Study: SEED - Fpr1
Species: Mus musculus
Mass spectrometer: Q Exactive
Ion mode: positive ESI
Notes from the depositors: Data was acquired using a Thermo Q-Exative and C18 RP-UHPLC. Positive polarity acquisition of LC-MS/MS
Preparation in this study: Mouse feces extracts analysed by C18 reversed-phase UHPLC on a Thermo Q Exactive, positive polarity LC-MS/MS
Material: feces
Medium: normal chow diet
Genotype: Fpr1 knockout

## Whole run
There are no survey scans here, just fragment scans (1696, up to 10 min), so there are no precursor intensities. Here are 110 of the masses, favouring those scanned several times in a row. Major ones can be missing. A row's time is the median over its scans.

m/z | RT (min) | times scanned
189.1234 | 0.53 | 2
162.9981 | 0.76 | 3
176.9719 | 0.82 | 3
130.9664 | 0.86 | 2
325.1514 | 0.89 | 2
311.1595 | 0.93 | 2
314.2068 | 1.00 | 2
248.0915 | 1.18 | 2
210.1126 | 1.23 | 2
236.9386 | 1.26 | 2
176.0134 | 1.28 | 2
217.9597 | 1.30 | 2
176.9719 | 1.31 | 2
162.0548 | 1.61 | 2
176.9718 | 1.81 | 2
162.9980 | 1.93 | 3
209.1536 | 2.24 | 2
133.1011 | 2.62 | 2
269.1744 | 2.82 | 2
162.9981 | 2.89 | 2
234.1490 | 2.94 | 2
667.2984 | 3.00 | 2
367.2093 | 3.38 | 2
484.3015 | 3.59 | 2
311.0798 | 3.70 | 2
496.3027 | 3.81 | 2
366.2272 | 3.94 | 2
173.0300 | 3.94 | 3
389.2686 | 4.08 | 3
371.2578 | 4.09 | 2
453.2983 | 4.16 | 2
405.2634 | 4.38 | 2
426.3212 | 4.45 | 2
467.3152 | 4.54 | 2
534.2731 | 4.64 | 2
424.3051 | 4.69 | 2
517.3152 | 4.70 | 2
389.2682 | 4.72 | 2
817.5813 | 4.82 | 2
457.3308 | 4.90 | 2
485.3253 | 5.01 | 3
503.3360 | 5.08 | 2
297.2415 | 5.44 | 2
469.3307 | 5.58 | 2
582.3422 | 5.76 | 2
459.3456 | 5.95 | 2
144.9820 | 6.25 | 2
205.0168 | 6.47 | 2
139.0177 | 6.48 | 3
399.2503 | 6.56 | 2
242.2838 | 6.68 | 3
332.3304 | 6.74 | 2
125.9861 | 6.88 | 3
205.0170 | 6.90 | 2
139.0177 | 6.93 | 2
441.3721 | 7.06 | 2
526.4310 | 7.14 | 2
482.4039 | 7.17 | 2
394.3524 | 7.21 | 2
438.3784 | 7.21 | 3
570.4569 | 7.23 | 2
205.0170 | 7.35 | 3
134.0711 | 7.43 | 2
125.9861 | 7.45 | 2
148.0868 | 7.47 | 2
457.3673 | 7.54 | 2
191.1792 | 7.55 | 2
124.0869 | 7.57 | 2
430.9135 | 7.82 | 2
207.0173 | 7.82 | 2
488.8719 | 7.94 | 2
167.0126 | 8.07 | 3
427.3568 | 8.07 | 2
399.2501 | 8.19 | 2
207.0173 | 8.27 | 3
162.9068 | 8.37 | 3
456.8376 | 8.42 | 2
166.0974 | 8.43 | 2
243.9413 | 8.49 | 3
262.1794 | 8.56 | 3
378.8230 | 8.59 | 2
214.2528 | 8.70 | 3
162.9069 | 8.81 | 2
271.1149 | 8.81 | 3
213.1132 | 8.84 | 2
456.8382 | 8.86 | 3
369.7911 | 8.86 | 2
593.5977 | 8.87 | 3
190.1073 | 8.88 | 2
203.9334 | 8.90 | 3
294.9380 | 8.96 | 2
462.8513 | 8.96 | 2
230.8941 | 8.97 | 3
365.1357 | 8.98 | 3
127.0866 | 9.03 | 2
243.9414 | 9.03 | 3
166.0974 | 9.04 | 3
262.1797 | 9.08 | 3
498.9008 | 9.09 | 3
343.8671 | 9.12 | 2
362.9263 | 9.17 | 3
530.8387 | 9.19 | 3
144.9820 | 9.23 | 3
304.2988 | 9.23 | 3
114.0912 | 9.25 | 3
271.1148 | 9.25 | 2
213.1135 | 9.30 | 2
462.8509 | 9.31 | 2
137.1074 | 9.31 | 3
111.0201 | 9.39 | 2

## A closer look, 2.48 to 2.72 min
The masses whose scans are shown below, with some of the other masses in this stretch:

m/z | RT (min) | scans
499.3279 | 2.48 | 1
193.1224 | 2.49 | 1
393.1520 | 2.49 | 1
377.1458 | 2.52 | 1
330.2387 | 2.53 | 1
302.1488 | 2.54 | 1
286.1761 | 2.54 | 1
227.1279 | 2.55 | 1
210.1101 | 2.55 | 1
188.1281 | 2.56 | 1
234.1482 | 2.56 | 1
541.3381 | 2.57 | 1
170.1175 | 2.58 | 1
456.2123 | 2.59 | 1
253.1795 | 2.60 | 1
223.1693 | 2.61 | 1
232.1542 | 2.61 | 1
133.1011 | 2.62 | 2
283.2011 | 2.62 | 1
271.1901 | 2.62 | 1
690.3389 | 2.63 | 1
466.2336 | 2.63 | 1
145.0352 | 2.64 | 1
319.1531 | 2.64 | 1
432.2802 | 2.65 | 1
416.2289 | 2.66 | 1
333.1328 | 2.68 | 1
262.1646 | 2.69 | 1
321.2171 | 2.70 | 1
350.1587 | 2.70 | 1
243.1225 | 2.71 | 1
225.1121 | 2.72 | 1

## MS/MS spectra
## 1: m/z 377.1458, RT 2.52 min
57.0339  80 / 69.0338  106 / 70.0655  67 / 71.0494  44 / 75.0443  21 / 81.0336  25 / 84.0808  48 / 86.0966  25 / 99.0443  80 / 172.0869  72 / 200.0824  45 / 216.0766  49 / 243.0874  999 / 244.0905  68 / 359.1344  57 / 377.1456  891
C17H20N4O6, seen as [M+H]+. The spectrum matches Riboflavin, Cc1cc2nc3c(O)nc(=O)nc-3n(CC(O)C(O)C(O)CO)c2cc1C (MSI level 2). Isomers are not excluded. (Organoheterocyclic compounds / Pteridines and derivatives).
Assigned peaks: 57.0339 = C3H5O+; 69.0338 = C4H5O+; 71.0494 = C4H7O+; 75.0443 = C3H7O2+; 81.0336 = C5H5O+; 99.0443 = C5H7O2+; 172.0869 = C10H10N3+; 200.0824 = C11H10N3O+; 216.0766 = C11H10N3O2+; 359.1344 = C17H19N4O5+ loss of H2O; 377.1456 = C17H21N4O6+ precursor

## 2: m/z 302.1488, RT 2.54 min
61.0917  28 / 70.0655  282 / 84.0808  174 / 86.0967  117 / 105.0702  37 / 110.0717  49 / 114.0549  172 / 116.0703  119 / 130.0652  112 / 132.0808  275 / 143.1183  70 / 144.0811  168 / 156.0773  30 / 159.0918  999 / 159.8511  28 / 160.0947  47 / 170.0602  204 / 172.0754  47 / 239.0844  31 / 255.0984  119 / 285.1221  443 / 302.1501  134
[M+H]+ of C16H19N3O3: trp-pro, NC(Cc1c[nH]c2ccccc12)C(=O)N1CCCC1C(=O)O, or an isomer much like it. Likely class: Carboxylic acids and derivatives.
Assigned peaks: 70.0655 = C4H8N+; 84.0808 = C5H10N+; 86.0967 = C5H12N+; 110.0717 = C5H8N3+; 114.0549 = C5H8NO2+; 116.0703 = C5H10NO2+; 130.0652 = C9H8N+; 132.0808 = C9H10N+; 143.1183 = C7H15N2O+; 144.0811 = C10H10N+; 159.0918 = C10H11N2+; 170.0602 = C11H8NO+; 172.0754 = C11H10NO+; 285.1221 = C16H17N2O3+ loss of NH3; 302.1501 = C16H20N3O3+ precursor

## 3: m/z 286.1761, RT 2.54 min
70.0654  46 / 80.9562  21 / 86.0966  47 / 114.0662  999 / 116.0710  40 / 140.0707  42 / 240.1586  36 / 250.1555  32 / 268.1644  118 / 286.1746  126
Formula C13H23N3O4 ([M+H]+), rings plus double bonds: 4. No structure assigned.
Assigned peaks: 70.0654 = C4H8N+; 86.0966 = C5H12N+; 114.0662 = C4H8N3O+; 140.0707 = C7H10NO2+; 268.1644 = C13H22N3O3+ loss of H2O; 286.1746 = C13H24N3O4+ precursor

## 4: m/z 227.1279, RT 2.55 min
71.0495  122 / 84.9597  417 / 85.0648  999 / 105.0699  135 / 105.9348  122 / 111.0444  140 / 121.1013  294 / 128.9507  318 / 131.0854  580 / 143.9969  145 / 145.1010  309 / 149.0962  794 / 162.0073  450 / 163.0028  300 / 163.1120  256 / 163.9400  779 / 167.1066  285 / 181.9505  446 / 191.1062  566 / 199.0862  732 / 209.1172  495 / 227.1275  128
Likely formula C12H18O4 ([M+H]+, ion C12H19O4+).
Chance of each structure for C12H18O4 [M+H]+: 12-hydroxyjasmonic acid, O=C(O)CC1CCC(=O)C1CC=CCCO, p=0.07; 5-[2-(5-acetyloxolan-2-yl)ethyl]oxolan-2-one, CC(=O)C1CCC(CCC2CCC(=O)O2)O1, p=0.05; none of these, p=0.88
Assigned peaks: 71.0495 = C4H7O+; 85.0648 = C5H9O+; 105.0699 = C8H9+; 111.0444 = C6H7O2+; 121.1013 = C9H13+; 131.0854 = C10H11+; 145.1010 = C11H13+; 149.0962 = C10H13O+ loss of C2H6O3; 163.1120 = C11H15O+ loss of CH2O2 + H2O; 167.1066 = C10H15O2+ loss of C2H4O2; 191.1062 = C12H15O2+ loss of 2 H2O; 209.1172 = C12H17O3+ loss of H2O; 227.1275 = C12H19O4+ precursor

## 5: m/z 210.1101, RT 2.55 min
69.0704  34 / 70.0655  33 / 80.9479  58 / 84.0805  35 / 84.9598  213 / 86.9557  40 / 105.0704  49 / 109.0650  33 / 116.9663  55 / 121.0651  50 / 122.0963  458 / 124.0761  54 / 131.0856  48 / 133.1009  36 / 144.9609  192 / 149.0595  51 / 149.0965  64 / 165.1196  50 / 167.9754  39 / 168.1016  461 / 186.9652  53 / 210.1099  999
By mass alone: 84.0805 C5H10N+, 70.0655 C4H8N+, 69.0704 C5H9+. No confident formula. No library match.

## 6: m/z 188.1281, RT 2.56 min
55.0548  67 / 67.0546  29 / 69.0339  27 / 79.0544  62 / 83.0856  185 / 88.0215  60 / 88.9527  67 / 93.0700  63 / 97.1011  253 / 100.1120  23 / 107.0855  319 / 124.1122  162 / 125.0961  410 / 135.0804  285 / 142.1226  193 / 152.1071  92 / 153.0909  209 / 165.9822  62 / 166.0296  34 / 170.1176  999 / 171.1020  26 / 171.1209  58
Tentatively 9-amino-9-oxononanoic acid, NC(=O)CCCCCCCC(=O)O (C9H17NO3, [M+H]+).
Chance of each structure for C9H17NO3 [M+H]+: 9-amino-9-oxononanoic acid, NC(=O)CCCCCCCC(=O)O, p=0.52; 8-amino-7-oxononanoic acid, CC(N)C(=O)CCCCCC(=O)O, p=0.07; 8-amino-2-methyl-8-oxooctanoic acid, CC(CCCCCC(N)=O)C(=O)O, p=0.05; none of these, p=0.36
Assigned peaks: 55.0548 = C4H7+; 79.0544 = C6H7+; 83.0856 = C6H11+; 93.0700 = C7H9+; 97.1011 = C7H13+ loss of C2H5NO3; 107.0855 = C8H11+; 124.1122 = C8H14N+ loss of CH2O2 + H2O; 125.0961 = C8H13O+ loss of CH5NO2; 135.0804 = C9H11O+ loss of 2 H2O + NH3; 142.1226 = C8H16NO+ loss of CH2O2; 152.1071 = C9H14NO+ loss of 2 H2O; 153.0909 = C9H13O2+ loss of H2O + NH3; 170.1176 = C9H16NO2+ loss of H2O

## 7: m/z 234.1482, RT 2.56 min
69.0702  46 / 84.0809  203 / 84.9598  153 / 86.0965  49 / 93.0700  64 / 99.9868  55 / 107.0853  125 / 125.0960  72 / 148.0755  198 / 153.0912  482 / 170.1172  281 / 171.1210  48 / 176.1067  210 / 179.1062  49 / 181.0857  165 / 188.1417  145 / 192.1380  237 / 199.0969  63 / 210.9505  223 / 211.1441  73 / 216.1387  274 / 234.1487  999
Best ion formula, uncertain: C14H20NO2+.
Assigned peaks: 69.0702 = C5H9+; 84.0809 = C5H10N+; 86.0965 = C5H12N+; 93.0700 = C7H9+; 107.0853 = C8H11+; 125.0960 = C8H13O+; 148.0755 = C9H10NO+ loss of C5H10O; 153.0912 = C9H13O2+ loss of C5H7N; 170.1172 = C9H16NO2+ loss of C5H4; 176.1067 = C11H14NO+ loss of C3H6O; 179.1062 = C11H15O2+ loss of C3H5N; 192.1380 = C12H18NO+ loss of C2H2O; 216.1387 = C14H18NO+ loss of H2O; 234.1487 = C14H20NO2+ precursor

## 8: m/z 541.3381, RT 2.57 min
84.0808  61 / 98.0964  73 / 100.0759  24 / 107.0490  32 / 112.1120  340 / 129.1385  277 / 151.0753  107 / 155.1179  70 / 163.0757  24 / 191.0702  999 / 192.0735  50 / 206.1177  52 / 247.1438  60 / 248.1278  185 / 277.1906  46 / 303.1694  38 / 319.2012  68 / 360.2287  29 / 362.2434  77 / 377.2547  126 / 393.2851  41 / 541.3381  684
Likely formula C30H44N4O5 ([M+H]+, ion C30H45N4O5+).
Assigned peaks: 84.0808 = C5H10N+; 98.0964 = C6H12N+; 112.1120 = C7H14N+; 129.1385 = C7H17N2+; 151.0753 = C9H11O2+; 155.1179 = C8H15N2O+; 191.0702 = C11H11O3+; 206.1177 = C12H16NO2+; 247.1438 = C14H19N2O2+; 248.1278 = C14H18NO3+; 277.1906 = C16H25N2O2+; 319.2012 = C18H27N2O3+; 362.2434 = C20H32N3O3+; 377.2547 = C20H33N4O3+; 393.2851 = C21H37N4O3+; 541.3381 = C30H45N4O5+ precursor

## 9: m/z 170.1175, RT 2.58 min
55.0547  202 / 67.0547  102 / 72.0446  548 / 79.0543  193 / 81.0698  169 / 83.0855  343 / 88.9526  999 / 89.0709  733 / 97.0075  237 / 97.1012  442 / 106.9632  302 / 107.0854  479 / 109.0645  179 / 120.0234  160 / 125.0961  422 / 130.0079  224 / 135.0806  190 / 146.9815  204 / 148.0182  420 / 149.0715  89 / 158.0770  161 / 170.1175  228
Appears at about the same time as scan 6, and the two masses fit one molecule, C9H17NO3, as [M+H]+ there and [M+H-H2O]+ here. The ion is then C9H16NO2+.

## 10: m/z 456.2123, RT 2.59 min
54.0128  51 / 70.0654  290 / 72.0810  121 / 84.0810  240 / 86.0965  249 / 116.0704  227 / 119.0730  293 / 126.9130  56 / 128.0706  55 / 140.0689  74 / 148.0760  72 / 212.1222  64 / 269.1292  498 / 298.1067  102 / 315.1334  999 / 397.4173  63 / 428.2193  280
[M+H]+ of C24H29N3O6; a weak lead is Renieramide, CC(C)CC1NC(=O)C(N)Cc2ccc(O)c(c2)Oc2ccc(cc2)CC(C(=O)O)NC1=O or something close to it. Likely class: Carboxylic acids and derivatives.
Chance of each structure for C24H29N3O6 [M+H]+: Renieramide, CC(C)CC1NC(=O)C(N)Cc2ccc(O)c(c2)Oc2ccc(cc2)CC(C(=O)O)NC1=O, p=0.41; CCC(C)C1NC(=O)C(N)Cc2ccc(O)c(c2)Oc2ccc(cc2)CC(C(=O)O)NC1=O (in silico), p=0.03; none of these, p=0.56
Assigned peaks: 70.0654 = C4H8N+; 72.0810 = C4H10N+; 84.0810 = C5H10N+; 86.0965 = C5H12N+; 116.0704 = C5H10NO2+; 119.0730 = C8H9N+•; 128.0706 = C6H10NO2+; 148.0760 = C9H10NO+; 269.1292 = C16H17N2O2+; 298.1067 = C17H16NO4+; 315.1334 = C17H19N2O4+; 428.2193 = C23H30N3O5+ loss of CO

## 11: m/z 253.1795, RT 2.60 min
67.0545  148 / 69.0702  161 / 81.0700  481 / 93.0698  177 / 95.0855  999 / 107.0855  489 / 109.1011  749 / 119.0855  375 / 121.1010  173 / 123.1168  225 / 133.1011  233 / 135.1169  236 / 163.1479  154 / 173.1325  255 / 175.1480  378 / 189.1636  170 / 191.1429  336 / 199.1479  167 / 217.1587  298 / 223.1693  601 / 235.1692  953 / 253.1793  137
Likely formula C15H24O3 ([M+H]+, ion C15H25O3+).
Assigned peaks: 67.0545 = C5H7+; 69.0702 = C5H9+; 81.0700 = C6H9+; 93.0698 = C7H9+; 95.0855 = C7H11+; 107.0855 = C8H11+; 109.1011 = C8H13+; 119.0855 = C9H11+; 121.1010 = C9H13+; 123.1168 = C9H15+; 133.1011 = C10H13+; 135.1169 = C10H15+; 163.1479 = C12H19+ loss of C3H6O3; 173.1325 = C13H17+; 175.1480 = C13H19+ loss of C2H6O3; 189.1636 = C14H21+ loss of CH2O2 + H2O; 191.1429 = C13H19O+ loss of C2H6O2; 199.1479 = C15H19+ loss of 3 H2O; 217.1587 = C15H21O+ loss of 2 H2O; 223.1693 = C14H23O2+ loss of CH2O; 235.1692 = C15H23O2+ loss of H2O; 253.1793 = C15H25O3+ precursor

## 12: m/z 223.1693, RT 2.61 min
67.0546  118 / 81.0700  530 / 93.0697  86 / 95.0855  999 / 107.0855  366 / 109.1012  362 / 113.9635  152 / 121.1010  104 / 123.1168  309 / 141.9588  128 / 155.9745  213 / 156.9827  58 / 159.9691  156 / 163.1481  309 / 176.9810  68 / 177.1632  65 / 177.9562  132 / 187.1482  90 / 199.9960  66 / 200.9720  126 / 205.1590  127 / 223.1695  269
Likely formula C14H22O2 ([M+H]+, ion C14H23O2+).
Assigned peaks: 67.0546 = C5H7+; 81.0700 = C6H9+; 93.0697 = C7H9+; 95.0855 = C7H11+; 107.0855 = C8H11+; 109.1012 = C8H13+; 121.1010 = C9H13+; 123.1168 = C9H15+; 163.1481 = C12H19+ loss of C2H4O2; 177.1632 = C13H21+ loss of CH2O2; 187.1482 = C14H19+ loss of 2 H2O; 205.1590 = C14H21O+ loss of H2O; 223.1695 = C14H23O2+ precursor

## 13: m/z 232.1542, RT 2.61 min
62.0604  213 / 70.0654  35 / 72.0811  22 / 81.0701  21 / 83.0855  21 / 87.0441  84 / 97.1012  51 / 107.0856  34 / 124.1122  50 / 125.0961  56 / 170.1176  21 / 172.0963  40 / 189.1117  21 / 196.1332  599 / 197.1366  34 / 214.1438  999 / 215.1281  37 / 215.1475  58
The ion is C11H22NO4+. Likely class: Hydroxy acids and derivatives.
Assigned peaks: 62.0604 = C2H8NO+; 87.0441 = C4H7O2+; 97.1012 = C7H13+; 124.1122 = C8H14N+; 125.0961 = C8H13O+; 172.0963 = C8H14NO3+ loss of C3H8O; 196.1332 = C11H18NO2+ loss of 2 H2O; 214.1438 = C11H20NO3+ loss of H2O

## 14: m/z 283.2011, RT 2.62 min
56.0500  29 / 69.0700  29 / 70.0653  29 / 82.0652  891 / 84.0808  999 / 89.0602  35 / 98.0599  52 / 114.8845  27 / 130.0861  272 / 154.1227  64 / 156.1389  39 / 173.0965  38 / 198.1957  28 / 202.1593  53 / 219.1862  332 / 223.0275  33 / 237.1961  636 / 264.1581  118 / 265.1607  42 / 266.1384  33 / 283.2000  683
The ion is C15H27N2O3+. Likely class: Carboxylic acids and derivatives.
Assigned peaks: 82.0652 = C5H8N+; 84.0808 = C5H10N+; 98.0599 = C5H8NO+; 130.0861 = C6H12NO2+; 154.1227 = C9H16NO+; 202.1593 = C14H20N+; 219.1862 = C14H23N2+ loss of CH2O2 + H2O; 237.1961 = C14H25N2O+ loss of CH2O2; 283.2000 = C15H27N2O3+ precursor

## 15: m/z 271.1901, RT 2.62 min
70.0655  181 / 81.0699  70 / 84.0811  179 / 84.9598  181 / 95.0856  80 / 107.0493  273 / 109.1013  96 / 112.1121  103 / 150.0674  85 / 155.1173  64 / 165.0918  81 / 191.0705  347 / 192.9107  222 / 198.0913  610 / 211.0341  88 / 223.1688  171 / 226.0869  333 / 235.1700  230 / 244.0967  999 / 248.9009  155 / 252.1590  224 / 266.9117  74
Losses from the precursor: 2 H2O to 235.1700. By mass alone: 112.1121 C7H14N+, 109.1013 C8H13+, 95.0856 C7H11+, 84.0811 C5H10N+, 81.0699 C6H9+, 70.0655 C4H8N+. Often a marker: 84.0811 (lysine or pipecolate immonium), 70.0655 (proline immonium); isomers are possible. No confident formula. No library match.

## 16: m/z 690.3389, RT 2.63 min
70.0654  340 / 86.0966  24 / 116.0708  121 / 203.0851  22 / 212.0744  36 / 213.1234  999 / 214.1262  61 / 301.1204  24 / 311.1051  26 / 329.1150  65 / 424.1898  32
Likely formula C30H51N5O11S ([M+H]+, ion C30H52N5O11S+).
Chance of each structure for C30H51N5O11S [M+H]+: CSCCC(NCC(=O)C(O)C(O)C(O)CO)C(=O)NC(C)C(=O)NC(CC(C)C)C(=O)N1CCCC1C(=O)N1CCCC1C(=O)O (in silico), p=0.20; none of these, p=0.80
Assigned peaks: 70.0654 = C4H8N+; 116.0708 = C5H10NO2+; 213.1234 = C10H17N2O3+

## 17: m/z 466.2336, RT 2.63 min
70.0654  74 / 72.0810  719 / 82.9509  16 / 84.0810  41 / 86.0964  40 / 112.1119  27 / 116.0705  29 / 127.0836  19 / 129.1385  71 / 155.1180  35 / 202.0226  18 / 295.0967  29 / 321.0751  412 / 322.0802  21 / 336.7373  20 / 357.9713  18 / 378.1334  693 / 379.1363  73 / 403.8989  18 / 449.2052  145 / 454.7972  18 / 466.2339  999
Tentative formulas, best first: C26H32N3O5+ 0.88. Assuming C26H32N3O5+: assigned ions: 449.2052 C26H29N2O5+, 378.1334 C22H20NO5+, 321.0751 C19H13O5+, 295.0967 C18H15O4+, 155.1180 C8H15N2O+, 129.1385 C7H17N2+, 116.0705 C5H10NO2+, 86.0964 C5H12N+, 84.0810 C5H10N+, 72.0810 C4H10N+, 70.0654 C4H8N+. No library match.

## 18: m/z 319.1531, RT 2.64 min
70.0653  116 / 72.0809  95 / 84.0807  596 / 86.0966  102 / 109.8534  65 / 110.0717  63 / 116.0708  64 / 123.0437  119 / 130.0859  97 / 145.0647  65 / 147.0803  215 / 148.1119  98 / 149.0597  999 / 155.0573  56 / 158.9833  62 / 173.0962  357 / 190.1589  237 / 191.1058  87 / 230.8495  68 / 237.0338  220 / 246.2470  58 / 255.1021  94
Losses from the precursor: C6H10O4 to 173.0962. By mass alone: 148.1119 C10H14N+, 116.0708 C5H10NO2+, 86.0966 C5H12N+, 84.0807 C5H10N+, 72.0809 C4H10N+, 70.0653 C4H8N+. Often a marker: 84.0807 (lysine or pipecolate immonium); isomers are possible. No confident formula. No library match.

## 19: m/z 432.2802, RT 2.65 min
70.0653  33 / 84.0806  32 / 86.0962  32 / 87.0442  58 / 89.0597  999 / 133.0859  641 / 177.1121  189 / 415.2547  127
Likely Nonaethylene glycol, OCCOCCOCCOCCOCCOCCOCCOCCOCCO (C18H38O10, [M+NH4]+). Likely class: Organooxygen compounds.
Chance of each structure for C18H38O10 [M+NH4]+: Nonaethylene glycol, OCCOCCOCCOCCOCCOCCOCCOCCOCCO, p=0.88; none of these, p=0.12
Assigned peaks: 87.0442 = C4H7O2+; 89.0597 = C4H9O2+; 133.0859 = C6H13O3+; 177.1121 = C8H17O4+; 415.2547 = C18H39O10+ loss of NH3

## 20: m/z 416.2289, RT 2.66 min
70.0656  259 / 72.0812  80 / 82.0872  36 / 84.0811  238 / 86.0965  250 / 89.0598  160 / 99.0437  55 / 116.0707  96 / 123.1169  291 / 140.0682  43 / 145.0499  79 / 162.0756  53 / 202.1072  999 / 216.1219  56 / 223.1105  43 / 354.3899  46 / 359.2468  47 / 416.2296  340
Likely formula C20H33NO8 ([M+H]+, ion C20H34NO8+). This scan alone may not settle the call.
Assigned peaks: 70.0656 = C4H8N+; 72.0812 = C4H10N+; 84.0811 = C5H10N+; 86.0965 = C5H12N+; 89.0598 = C4H9O2+; 99.0437 = C5H7O2+; 116.0707 = C5H10NO2+; 123.1169 = C9H15+; 145.0499 = C6H9O4+; 162.0756 = C6H12NO4+; 202.1072 = C9H16NO4+; 416.2296 = C20H34NO8+ precursor

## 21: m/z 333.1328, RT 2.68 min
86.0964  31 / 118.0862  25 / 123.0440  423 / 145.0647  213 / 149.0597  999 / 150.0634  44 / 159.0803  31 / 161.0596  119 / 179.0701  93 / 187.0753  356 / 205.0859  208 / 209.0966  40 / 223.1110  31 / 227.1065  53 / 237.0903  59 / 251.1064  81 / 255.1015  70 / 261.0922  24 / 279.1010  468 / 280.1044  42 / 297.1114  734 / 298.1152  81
The ion is C18H21O6+.
Assigned peaks: 123.0440 = C7H7O2+; 145.0647 = C10H9O+; 149.0597 = C9H9O2+; 161.0596 = C10H9O2+; 179.0701 = C10H11O3+; 187.0753 = C12H11O2+; 205.0859 = C12H13O3+; 227.1065 = C15H15O2+; 237.0903 = C16H13O2+; 251.1064 = C17H15O2+; 255.1015 = C16H15O3+ loss of C2H6O3; 279.1010 = C18H15O3+ loss of 3 H2O; 297.1114 = C18H17O4+ loss of 2 H2O

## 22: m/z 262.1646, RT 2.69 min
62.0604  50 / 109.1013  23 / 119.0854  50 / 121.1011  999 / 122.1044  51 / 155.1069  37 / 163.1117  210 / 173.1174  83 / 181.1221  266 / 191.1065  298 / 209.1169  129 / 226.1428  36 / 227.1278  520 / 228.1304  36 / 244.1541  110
The ion is C12H24NO5+.
Assigned peaks: 119.0854 = C9H11+; 121.1011 = C9H13+; 163.1117 = C11H15O+; 173.1174 = C9H17O3+ loss of C3H7NO2; 181.1221 = C11H17O2+; 191.1065 = C12H15O2+; 209.1169 = C12H17O3+ loss of 2 H2O + NH3; 227.1278 = C12H19O4+ loss of H2O + NH3; 244.1541 = C12H22NO4+ loss of H2O

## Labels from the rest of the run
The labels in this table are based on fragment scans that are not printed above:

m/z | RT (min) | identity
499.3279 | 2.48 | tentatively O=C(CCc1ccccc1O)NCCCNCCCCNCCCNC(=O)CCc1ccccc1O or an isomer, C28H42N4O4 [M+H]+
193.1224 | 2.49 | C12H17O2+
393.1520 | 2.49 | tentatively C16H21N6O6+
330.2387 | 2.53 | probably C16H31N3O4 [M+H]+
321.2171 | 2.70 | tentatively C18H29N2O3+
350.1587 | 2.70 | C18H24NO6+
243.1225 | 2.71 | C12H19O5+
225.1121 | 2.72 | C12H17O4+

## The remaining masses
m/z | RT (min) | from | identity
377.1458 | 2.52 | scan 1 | putatively Riboflavin, C17H20N4O6 [M+H]+
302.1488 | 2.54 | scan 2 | trp-pro or an isomer, C16H19N3O3 [M+H]+
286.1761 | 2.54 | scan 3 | probably C13H23N3O4 [M+H]+
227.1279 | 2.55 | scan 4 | probably C12H18O4 [M+H]+
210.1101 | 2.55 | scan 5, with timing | probably [M+Na]+ of the molecule that gives 188.1281 (tentatively 9-amino-9-oxononanoic acid)
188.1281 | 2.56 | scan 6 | tentatively 9-amino-9-oxononanoic acid, C9H17NO3 [M+H]+
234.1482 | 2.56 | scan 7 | tentatively C14H20NO2+
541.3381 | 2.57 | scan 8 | probably C30H44N4O5 [M+H]+
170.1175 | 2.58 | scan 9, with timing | probably [M+H-H2O]+ of the molecule that gives 188.1281 (tentatively 9-amino-9-oxononanoic acid)
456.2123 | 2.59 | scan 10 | tentatively Renieramide or an isomer, C24H29N3O6 [M+H]+
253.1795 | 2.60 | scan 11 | probably C15H24O3 [M+H]+
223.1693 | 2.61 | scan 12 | probably C14H22O2 [M+H]+
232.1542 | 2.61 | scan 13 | C11H22NO4+
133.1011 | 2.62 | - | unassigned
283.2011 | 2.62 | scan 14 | C15H27N2O3+
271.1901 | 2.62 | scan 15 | unassigned
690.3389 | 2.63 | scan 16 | probably C30H51N5O11S [M+H]+
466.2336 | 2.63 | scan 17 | unassigned
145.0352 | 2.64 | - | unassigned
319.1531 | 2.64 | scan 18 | unassigned
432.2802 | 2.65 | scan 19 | likely Nonaethylene glycol, C18H38O10 [M+NH4]+, usually a lab contaminant
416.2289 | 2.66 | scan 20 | probably C20H33NO8 [M+H]+
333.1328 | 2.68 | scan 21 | C18H21O6+
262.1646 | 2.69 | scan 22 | C12H24NO5+

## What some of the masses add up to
- At 2.56 min, 3 masses probably come from one molecule, tentatively 9-amino-9-oxononanoic acid (C9H17NO3): 188.1281 [M+H]+, 210.1101 [M+Na]+ and 170.1175 [M+H-H2O]+.